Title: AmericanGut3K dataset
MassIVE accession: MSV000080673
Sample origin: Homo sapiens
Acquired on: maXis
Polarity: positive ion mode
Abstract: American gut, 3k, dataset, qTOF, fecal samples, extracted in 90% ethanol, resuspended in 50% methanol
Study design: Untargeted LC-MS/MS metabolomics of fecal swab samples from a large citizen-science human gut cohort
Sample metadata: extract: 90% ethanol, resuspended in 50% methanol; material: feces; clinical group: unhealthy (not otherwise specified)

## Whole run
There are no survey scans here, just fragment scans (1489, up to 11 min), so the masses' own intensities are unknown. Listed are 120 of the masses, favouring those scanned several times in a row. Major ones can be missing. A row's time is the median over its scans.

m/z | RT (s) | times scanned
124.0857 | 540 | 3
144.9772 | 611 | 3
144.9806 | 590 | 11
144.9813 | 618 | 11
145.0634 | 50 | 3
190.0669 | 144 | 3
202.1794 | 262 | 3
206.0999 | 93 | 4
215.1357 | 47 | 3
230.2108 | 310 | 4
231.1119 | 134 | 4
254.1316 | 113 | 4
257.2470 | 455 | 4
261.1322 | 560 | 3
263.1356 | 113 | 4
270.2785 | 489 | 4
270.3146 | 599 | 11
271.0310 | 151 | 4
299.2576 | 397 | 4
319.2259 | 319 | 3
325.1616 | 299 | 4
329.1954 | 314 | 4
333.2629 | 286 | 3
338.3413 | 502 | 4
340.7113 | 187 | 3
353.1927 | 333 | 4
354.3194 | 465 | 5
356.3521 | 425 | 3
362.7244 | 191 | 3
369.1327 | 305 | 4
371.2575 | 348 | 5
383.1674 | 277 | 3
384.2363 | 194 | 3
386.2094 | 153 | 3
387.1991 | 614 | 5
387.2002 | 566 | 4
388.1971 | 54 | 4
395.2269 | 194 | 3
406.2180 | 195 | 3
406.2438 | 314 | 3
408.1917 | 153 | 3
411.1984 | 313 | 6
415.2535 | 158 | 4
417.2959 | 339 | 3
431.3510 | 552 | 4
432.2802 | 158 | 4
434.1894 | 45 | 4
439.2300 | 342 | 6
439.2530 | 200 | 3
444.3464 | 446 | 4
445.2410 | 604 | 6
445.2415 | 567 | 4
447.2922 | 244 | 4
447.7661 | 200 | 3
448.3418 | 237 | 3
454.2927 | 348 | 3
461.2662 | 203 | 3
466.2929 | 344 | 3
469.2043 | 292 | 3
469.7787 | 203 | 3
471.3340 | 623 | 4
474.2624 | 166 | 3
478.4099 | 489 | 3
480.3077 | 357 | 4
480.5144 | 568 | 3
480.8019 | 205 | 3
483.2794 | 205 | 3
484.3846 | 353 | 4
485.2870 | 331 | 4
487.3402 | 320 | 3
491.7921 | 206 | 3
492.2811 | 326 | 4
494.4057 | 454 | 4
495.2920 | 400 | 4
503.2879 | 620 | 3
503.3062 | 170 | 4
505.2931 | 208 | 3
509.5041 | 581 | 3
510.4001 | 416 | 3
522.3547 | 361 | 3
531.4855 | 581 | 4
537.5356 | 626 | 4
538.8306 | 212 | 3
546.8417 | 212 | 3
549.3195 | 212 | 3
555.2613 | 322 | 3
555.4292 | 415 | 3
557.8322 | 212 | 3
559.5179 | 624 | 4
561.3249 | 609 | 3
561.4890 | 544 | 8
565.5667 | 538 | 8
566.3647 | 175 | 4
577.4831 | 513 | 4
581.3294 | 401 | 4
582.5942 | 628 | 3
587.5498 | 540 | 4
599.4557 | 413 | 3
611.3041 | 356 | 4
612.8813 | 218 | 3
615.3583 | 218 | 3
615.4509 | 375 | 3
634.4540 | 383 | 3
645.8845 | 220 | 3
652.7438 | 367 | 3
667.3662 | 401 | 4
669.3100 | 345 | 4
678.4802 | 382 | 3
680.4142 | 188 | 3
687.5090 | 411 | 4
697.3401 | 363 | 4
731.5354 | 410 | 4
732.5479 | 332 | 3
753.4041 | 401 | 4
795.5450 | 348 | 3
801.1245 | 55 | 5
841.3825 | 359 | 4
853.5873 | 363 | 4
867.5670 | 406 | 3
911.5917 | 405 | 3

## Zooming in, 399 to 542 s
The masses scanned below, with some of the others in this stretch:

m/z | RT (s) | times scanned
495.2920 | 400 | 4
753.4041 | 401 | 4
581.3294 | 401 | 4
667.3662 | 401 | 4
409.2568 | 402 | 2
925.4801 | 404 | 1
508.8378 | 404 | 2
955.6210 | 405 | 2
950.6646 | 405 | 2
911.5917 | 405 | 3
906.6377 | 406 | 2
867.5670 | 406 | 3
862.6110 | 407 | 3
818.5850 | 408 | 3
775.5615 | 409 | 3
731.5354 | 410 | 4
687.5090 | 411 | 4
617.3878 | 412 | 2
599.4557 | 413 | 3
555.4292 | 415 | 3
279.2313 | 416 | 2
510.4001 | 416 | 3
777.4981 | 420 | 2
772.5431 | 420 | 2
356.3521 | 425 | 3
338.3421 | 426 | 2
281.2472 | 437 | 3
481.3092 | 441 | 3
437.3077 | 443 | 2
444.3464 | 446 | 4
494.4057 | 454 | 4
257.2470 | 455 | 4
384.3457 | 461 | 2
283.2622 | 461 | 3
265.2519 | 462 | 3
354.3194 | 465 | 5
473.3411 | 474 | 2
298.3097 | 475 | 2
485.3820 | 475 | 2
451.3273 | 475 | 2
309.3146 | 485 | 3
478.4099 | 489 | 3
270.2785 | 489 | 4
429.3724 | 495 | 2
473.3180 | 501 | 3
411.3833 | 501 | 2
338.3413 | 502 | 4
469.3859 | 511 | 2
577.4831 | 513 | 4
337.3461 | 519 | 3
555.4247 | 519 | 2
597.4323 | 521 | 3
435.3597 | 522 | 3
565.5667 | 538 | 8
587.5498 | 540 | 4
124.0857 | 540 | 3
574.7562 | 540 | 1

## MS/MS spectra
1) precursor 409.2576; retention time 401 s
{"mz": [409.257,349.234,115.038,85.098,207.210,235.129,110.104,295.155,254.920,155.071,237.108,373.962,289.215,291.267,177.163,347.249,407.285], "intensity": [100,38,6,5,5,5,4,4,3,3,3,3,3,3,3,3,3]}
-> Ion formula probably C23H37O6+.
Chance of each structure for C23H36O6 [M+H]+:
  CCCCCCCCCCCC(Cc1c(O)c(OC)cc(O)c1C=O)OC(C)=O, p=16%
  something else, p=84%
Peaks:
  115.038: C5H7O3+
  177.163: C13H21+
  207.210: C15H27+
  289.215: C19H29O2+
  291.267: C20H35O+
  349.234: C21H33O4+
  409.257: precursor

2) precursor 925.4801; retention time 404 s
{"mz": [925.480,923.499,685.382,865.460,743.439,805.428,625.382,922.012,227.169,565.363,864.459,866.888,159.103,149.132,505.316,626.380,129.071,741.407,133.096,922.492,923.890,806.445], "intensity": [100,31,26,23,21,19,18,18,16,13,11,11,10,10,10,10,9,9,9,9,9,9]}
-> Losses from the precursor: C2H4O2 to 865.460. Fragments with one fitting formula: 149.132 C11H17+, 133.096 C5H13N2O2+. No formula scored well. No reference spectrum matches.

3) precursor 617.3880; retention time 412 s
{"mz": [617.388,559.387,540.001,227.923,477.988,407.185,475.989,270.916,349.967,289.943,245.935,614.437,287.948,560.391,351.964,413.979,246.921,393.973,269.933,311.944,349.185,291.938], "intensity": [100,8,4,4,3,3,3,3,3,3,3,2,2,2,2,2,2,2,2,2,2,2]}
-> Ion formula probably C30H58NaO11+. A better scan would help confirm this.

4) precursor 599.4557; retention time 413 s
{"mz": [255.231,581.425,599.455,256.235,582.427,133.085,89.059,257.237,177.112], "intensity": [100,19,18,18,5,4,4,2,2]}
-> Ion formula probably C31H65O10+. What was isolated is the M+2 isotope of that ion.

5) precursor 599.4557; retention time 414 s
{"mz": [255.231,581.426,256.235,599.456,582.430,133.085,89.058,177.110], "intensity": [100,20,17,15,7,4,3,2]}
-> Ion formula probably C31H65O10+. What was isolated is the M+2 isotope of that ion.

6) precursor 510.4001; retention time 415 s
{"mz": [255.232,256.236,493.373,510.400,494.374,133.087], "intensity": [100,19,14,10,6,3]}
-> [M+NH4]+ of C26H52O8; a weak lead is CCCCCCCCCCCCCC(=O)OCCOCCOCCOCCOCCOCCO or something close to it.
Peaks:
  255.232: C16H31O2+
  493.373: C26H53O8+
  510.400: precursor

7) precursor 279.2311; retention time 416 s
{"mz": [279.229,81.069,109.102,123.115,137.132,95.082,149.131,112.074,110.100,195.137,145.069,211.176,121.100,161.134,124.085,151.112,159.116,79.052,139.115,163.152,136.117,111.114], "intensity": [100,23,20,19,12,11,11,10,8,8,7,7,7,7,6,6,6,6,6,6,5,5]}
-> Ion formula C18H31O2+; adduct and structure open.

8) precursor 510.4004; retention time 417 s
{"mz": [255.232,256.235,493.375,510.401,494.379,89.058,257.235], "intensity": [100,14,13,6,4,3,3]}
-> [M+NH4]+ of C26H52O8; a weak lead is CCCCCCCCCCCCCC(=O)OCCOCCOCCOCCOCCOCCO or something close to it.
Peaks:
  255.232: C16H31O2+
  510.401: precursor

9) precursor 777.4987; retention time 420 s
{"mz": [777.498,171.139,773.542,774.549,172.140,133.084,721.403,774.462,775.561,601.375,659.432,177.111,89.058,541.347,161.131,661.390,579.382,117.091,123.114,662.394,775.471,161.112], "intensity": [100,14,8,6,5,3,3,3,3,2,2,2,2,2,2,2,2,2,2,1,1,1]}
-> Ion formula probably C38H74NaO14+. A better scan would help confirm this.

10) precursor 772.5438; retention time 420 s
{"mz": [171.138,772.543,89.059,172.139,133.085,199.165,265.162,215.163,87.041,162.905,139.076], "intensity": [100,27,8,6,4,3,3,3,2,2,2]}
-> Tentatively CCCCCCCC(=O)OCCOCCOCCOCCOCCOCCOCCOCCOCCOCCOCCOC(=O)CCCCCCC (C38H74O14, [M+NH4]+).
Chance of each structure for C38H74O14 [M+NH4]+:
  CCCCCCCC(=O)OCCOCCOCCOCCOCCOCCOCCOCCOCCOCCOCCOC(=O)CCCCCCC, p=69%
  CCCCCCCC(=O)OCCOCCOCCOCCOCCOCCOCCOCCOCCOCCOCCOC(=O)C(CC)CCCC, p=6%
  CCCCC(CC)C(=O)OCCOCCOCCOCCOCCOCCOCCOCCOCCOCCOCCOC(=O)C(CC)CCCC, p=4%
  something else, p=21%
Peaks:
  89.059: C4H9O2+
  133.085: C6H13O3+
  171.138: C10H19O2+
  772.543: precursor

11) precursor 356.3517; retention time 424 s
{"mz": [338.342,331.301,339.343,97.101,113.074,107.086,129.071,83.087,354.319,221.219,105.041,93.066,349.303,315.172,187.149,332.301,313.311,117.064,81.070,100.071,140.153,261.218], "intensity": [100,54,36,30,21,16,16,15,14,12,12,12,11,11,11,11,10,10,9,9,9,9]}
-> Ion formula C22H46NO2+; adduct and structure open. A better scan would help confirm this.

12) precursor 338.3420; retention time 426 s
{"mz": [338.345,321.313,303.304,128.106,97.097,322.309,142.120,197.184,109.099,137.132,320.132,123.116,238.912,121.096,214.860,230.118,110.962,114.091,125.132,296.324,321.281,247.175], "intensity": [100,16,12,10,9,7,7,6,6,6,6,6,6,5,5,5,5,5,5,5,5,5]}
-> Losses from the precursor: H2O + NH3 to 303.304. Formula candidates: C22H44NO+ 0.50. The first would be C22H43NO as [M+H]+. If C22H44NO+: assigned ions: 322.309 C21H40NO+, 321.313 C22H41O+, 303.304 C22H39+, 137.132 C10H17+, 128.106 C7H14NO+, 125.132 C9H17+, 123.116 C9H15+, 114.091 C6H12NO+. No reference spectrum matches.

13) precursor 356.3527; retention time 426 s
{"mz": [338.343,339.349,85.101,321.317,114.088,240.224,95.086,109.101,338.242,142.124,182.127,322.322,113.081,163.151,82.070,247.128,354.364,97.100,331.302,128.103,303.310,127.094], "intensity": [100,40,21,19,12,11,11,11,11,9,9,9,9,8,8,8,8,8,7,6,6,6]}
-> Ion formula probably C22H46NO2+.

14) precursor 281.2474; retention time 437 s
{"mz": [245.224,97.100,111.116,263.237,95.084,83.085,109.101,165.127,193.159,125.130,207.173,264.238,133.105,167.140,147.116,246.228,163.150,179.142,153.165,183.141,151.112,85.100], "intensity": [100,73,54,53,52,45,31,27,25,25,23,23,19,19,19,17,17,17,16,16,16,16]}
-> C18H33O2+; most likely C18H32O2 as [M+H]+. No structure assigned.
Peaks:
  83.085: C6H11+
  85.100: C6H13+
  97.100: C7H13+
  109.101: C8H13+
  111.116: C8H15+
  147.116: C11H15+
  165.127: C11H17O+
  179.142: C12H19O+
  207.173: C14H23O+
  245.224: C18H29+
  263.237: C18H31O+

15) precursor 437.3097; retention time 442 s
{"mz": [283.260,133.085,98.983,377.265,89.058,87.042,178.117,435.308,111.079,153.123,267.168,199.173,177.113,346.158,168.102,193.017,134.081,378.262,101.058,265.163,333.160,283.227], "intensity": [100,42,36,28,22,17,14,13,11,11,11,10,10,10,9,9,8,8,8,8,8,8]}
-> Fragments with one fitting formula: 134.081 C5H12NO3+, 133.085 C6H13O3+. Often a marker: 133.085 (polyethylene glycol unit); isomers are possible. No formula scored well. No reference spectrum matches.

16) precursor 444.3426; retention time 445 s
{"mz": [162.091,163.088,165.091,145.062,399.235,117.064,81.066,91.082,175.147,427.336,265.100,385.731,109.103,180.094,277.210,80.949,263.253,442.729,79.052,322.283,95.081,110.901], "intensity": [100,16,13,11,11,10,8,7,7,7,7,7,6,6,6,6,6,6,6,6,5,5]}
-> Tentatively the lipid Cer 26:3;O2 (C26H47NO3, [M+Na]+).
Peaks:
  145.062: C8H10NaO+
  162.091: C10H12NO+
  165.091: C10H13O2+
  175.147: C13H19+

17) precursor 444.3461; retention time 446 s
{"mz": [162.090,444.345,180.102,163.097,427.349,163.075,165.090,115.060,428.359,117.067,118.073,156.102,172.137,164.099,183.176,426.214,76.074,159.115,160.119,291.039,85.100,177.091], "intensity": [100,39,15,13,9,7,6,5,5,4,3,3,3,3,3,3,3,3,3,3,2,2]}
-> C28H46NO3+; most likely C28H45NO3 as [M+H]+. No structure assigned.
Peaks:
  162.090: C10H12NO+
  163.075: C10H11O2+
  165.090: C10H13O2+
  180.102: C10H14NO2+
  444.345: precursor

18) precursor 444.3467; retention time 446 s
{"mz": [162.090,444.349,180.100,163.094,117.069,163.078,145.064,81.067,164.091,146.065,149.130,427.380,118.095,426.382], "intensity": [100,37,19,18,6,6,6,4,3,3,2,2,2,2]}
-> C28H46NO3+; most likely C28H45NO3 as [M+H]+. No structure assigned. A better scan would help confirm this.
Chance of each structure for C28H45NO3 [M+H]+:
  2-[[(Z)-octadec-9-enoyl]amino]-4-phenylbutanoic acid, CCCCCCCCC=CCCCCCCCC(=O)NC(CCc1ccccc1)C(=O)O, p=15%
  something else, p=85%
Peaks:
  117.069: C9H9+
  145.064: C10H9O+
  162.090: C10H12NO+
  444.349: precursor

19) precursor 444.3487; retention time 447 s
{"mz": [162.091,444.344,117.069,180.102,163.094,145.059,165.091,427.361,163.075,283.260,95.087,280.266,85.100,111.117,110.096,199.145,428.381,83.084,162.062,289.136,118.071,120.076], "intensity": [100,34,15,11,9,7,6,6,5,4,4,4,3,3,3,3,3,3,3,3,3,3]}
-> C28H46NO3+; most likely C28H45NO3 as [M+H]+. No structure assigned.
Peaks:
  117.069: C9H9+
  162.091: C10H12NO+
  163.075: C10H11O2+
  180.102: C10H14NO2+
  283.260: C18H35O2+
  444.344: precursor

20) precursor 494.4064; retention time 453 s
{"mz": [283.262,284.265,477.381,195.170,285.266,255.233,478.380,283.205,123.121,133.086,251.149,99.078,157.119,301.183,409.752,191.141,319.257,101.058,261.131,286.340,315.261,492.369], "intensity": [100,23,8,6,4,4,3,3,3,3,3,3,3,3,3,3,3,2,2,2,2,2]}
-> Ion formula C26H56NO7+; adduct and structure open. Some main peaks are unassigned, so the spectrum may be mixed.

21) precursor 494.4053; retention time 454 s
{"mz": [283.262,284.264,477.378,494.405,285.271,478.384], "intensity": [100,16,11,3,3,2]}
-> Ion formula C26H56NO7+; adduct and structure open. Some main peaks are unassigned, so the spectrum may be mixed.

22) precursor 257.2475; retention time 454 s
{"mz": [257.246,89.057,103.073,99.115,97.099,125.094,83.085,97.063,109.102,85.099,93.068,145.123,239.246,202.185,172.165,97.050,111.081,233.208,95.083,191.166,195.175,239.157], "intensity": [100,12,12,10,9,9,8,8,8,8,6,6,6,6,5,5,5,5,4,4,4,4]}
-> Ion formula C16H33O2+; adduct and structure open. A better scan would help confirm this.

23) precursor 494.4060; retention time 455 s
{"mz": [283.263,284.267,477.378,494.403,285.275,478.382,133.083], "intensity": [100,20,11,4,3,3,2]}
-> Ion formula C26H56NO7+; adduct and structure open. Some main peaks are unassigned, so the spectrum may be mixed.

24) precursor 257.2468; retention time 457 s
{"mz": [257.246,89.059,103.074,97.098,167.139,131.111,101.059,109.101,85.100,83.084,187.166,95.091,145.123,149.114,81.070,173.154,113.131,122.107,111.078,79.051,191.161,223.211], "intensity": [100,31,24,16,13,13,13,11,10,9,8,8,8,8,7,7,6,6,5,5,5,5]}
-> C16H33O2+; most likely C16H32O2 as [M+H]+. No structure assigned.

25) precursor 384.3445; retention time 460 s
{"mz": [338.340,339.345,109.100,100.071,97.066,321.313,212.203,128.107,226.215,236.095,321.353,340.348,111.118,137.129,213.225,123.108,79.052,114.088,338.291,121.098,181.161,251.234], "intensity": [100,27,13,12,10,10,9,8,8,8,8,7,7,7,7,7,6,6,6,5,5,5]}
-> Ion formula probably C23H46NO3+.
Peaks:
  109.100: C8H13+
  128.107: C7H14NO+
  226.215: C14H28NO+
  251.234: C17H31O+
  321.313: C22H41O+
  338.340: C22H44NO+

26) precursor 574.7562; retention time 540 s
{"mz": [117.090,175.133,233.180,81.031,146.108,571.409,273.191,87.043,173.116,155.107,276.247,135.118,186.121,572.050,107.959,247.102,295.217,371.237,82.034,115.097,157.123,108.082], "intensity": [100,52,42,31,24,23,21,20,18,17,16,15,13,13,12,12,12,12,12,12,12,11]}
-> Fragments with one fitting formula: 87.043 C4H7O2+. No formula scored well. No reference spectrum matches.

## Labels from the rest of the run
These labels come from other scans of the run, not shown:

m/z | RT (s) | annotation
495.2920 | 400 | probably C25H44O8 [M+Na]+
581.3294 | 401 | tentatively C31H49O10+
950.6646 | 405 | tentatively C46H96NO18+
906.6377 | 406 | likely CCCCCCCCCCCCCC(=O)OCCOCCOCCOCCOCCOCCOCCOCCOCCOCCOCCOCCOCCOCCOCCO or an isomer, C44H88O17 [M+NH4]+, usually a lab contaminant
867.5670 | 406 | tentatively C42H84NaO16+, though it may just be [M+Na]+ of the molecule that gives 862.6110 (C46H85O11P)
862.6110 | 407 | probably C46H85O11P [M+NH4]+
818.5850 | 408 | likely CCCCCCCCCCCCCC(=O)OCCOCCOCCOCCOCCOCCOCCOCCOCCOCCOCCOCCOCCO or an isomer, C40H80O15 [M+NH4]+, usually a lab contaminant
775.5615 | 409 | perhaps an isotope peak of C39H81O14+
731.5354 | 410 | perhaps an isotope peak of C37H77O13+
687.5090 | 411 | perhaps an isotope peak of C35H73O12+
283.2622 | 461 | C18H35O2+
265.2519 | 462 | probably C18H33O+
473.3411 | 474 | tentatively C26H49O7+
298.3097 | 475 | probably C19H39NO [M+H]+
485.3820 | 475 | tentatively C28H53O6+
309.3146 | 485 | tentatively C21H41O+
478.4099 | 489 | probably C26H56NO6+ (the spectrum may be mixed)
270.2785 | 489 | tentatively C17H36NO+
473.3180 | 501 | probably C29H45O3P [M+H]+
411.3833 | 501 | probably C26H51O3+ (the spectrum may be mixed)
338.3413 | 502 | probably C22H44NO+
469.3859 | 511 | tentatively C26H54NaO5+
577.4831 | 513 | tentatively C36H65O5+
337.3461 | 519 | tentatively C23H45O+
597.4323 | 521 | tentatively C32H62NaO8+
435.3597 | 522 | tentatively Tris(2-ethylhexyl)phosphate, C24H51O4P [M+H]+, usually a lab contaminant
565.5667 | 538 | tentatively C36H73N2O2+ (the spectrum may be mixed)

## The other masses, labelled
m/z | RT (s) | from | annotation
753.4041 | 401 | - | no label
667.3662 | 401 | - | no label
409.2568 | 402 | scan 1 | tentatively C23H37O6+
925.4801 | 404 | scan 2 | no label
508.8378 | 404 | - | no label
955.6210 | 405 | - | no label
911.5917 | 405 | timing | probably [M+Na]+ of the molecule that gives 906.6377 (C44H88O17), usually a lab contaminant
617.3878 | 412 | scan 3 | tentatively C30H58NaO11+
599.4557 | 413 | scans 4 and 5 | perhaps an isotope peak of C31H65O10+
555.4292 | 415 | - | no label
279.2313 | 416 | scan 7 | probably C18H31O2+
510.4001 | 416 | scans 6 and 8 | tentatively CCCCCCCCCCCCCC(=O)OCCOCCOCCOCCOCCOCCO or an isomer, C26H52O8 [M+NH4]+, usually a lab contaminant
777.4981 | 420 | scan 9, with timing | probably [M+Na]+ of the molecule that gives 772.5431 (C38H74O14), usually a lab contaminant
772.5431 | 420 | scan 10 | tentatively CCCCCCCC(=O)OCCOCCOCCOCCOCCOCCOCCOCCOCCOCCOCCOC(=O)CCCCCCC, C38H74O14 [M+NH4]+, usually a lab contaminant
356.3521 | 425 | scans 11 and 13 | probably C22H46NO2+
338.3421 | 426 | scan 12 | no label
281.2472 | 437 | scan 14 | probably C18H32O2 [M+H]+
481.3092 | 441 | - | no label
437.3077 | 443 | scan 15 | no label
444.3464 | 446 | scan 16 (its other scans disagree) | tentatively Cer 26:3;O2, C26H47NO3 [M+Na]+
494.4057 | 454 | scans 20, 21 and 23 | probably C26H56NO7+ (the spectrum may be mixed)
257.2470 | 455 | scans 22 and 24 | probably C16H32O2 [M+H]+
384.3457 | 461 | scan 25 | tentatively C23H46NO3+
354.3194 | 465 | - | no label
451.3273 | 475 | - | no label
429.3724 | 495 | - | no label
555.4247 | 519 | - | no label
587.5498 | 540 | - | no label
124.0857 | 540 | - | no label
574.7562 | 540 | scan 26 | no label

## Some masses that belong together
- At 406 s, 2 masses probably come from one molecule, likely CCCCCCCCCCCCCC(=O)OCCOCCOCCOCCOCCOCCOCCOCCOCCOCCOCCOCCOCCOCCOCCO or an isomer (C44H88O17), usually a lab contaminant: 906.6377 [M+NH4]+ and 911.5917 [M+Na]+.
- At 420 s, 2 masses probably come from one molecule, tentatively CCCCCCCC(=O)OCCOCCOCCOCCOCCOCCOCCOCCOCCOCCOCCOC(=O)CCCCCCC (C38H74O14), usually a lab contaminant: 772.5431 [M+NH4]+ and 777.4981 [M+Na]+.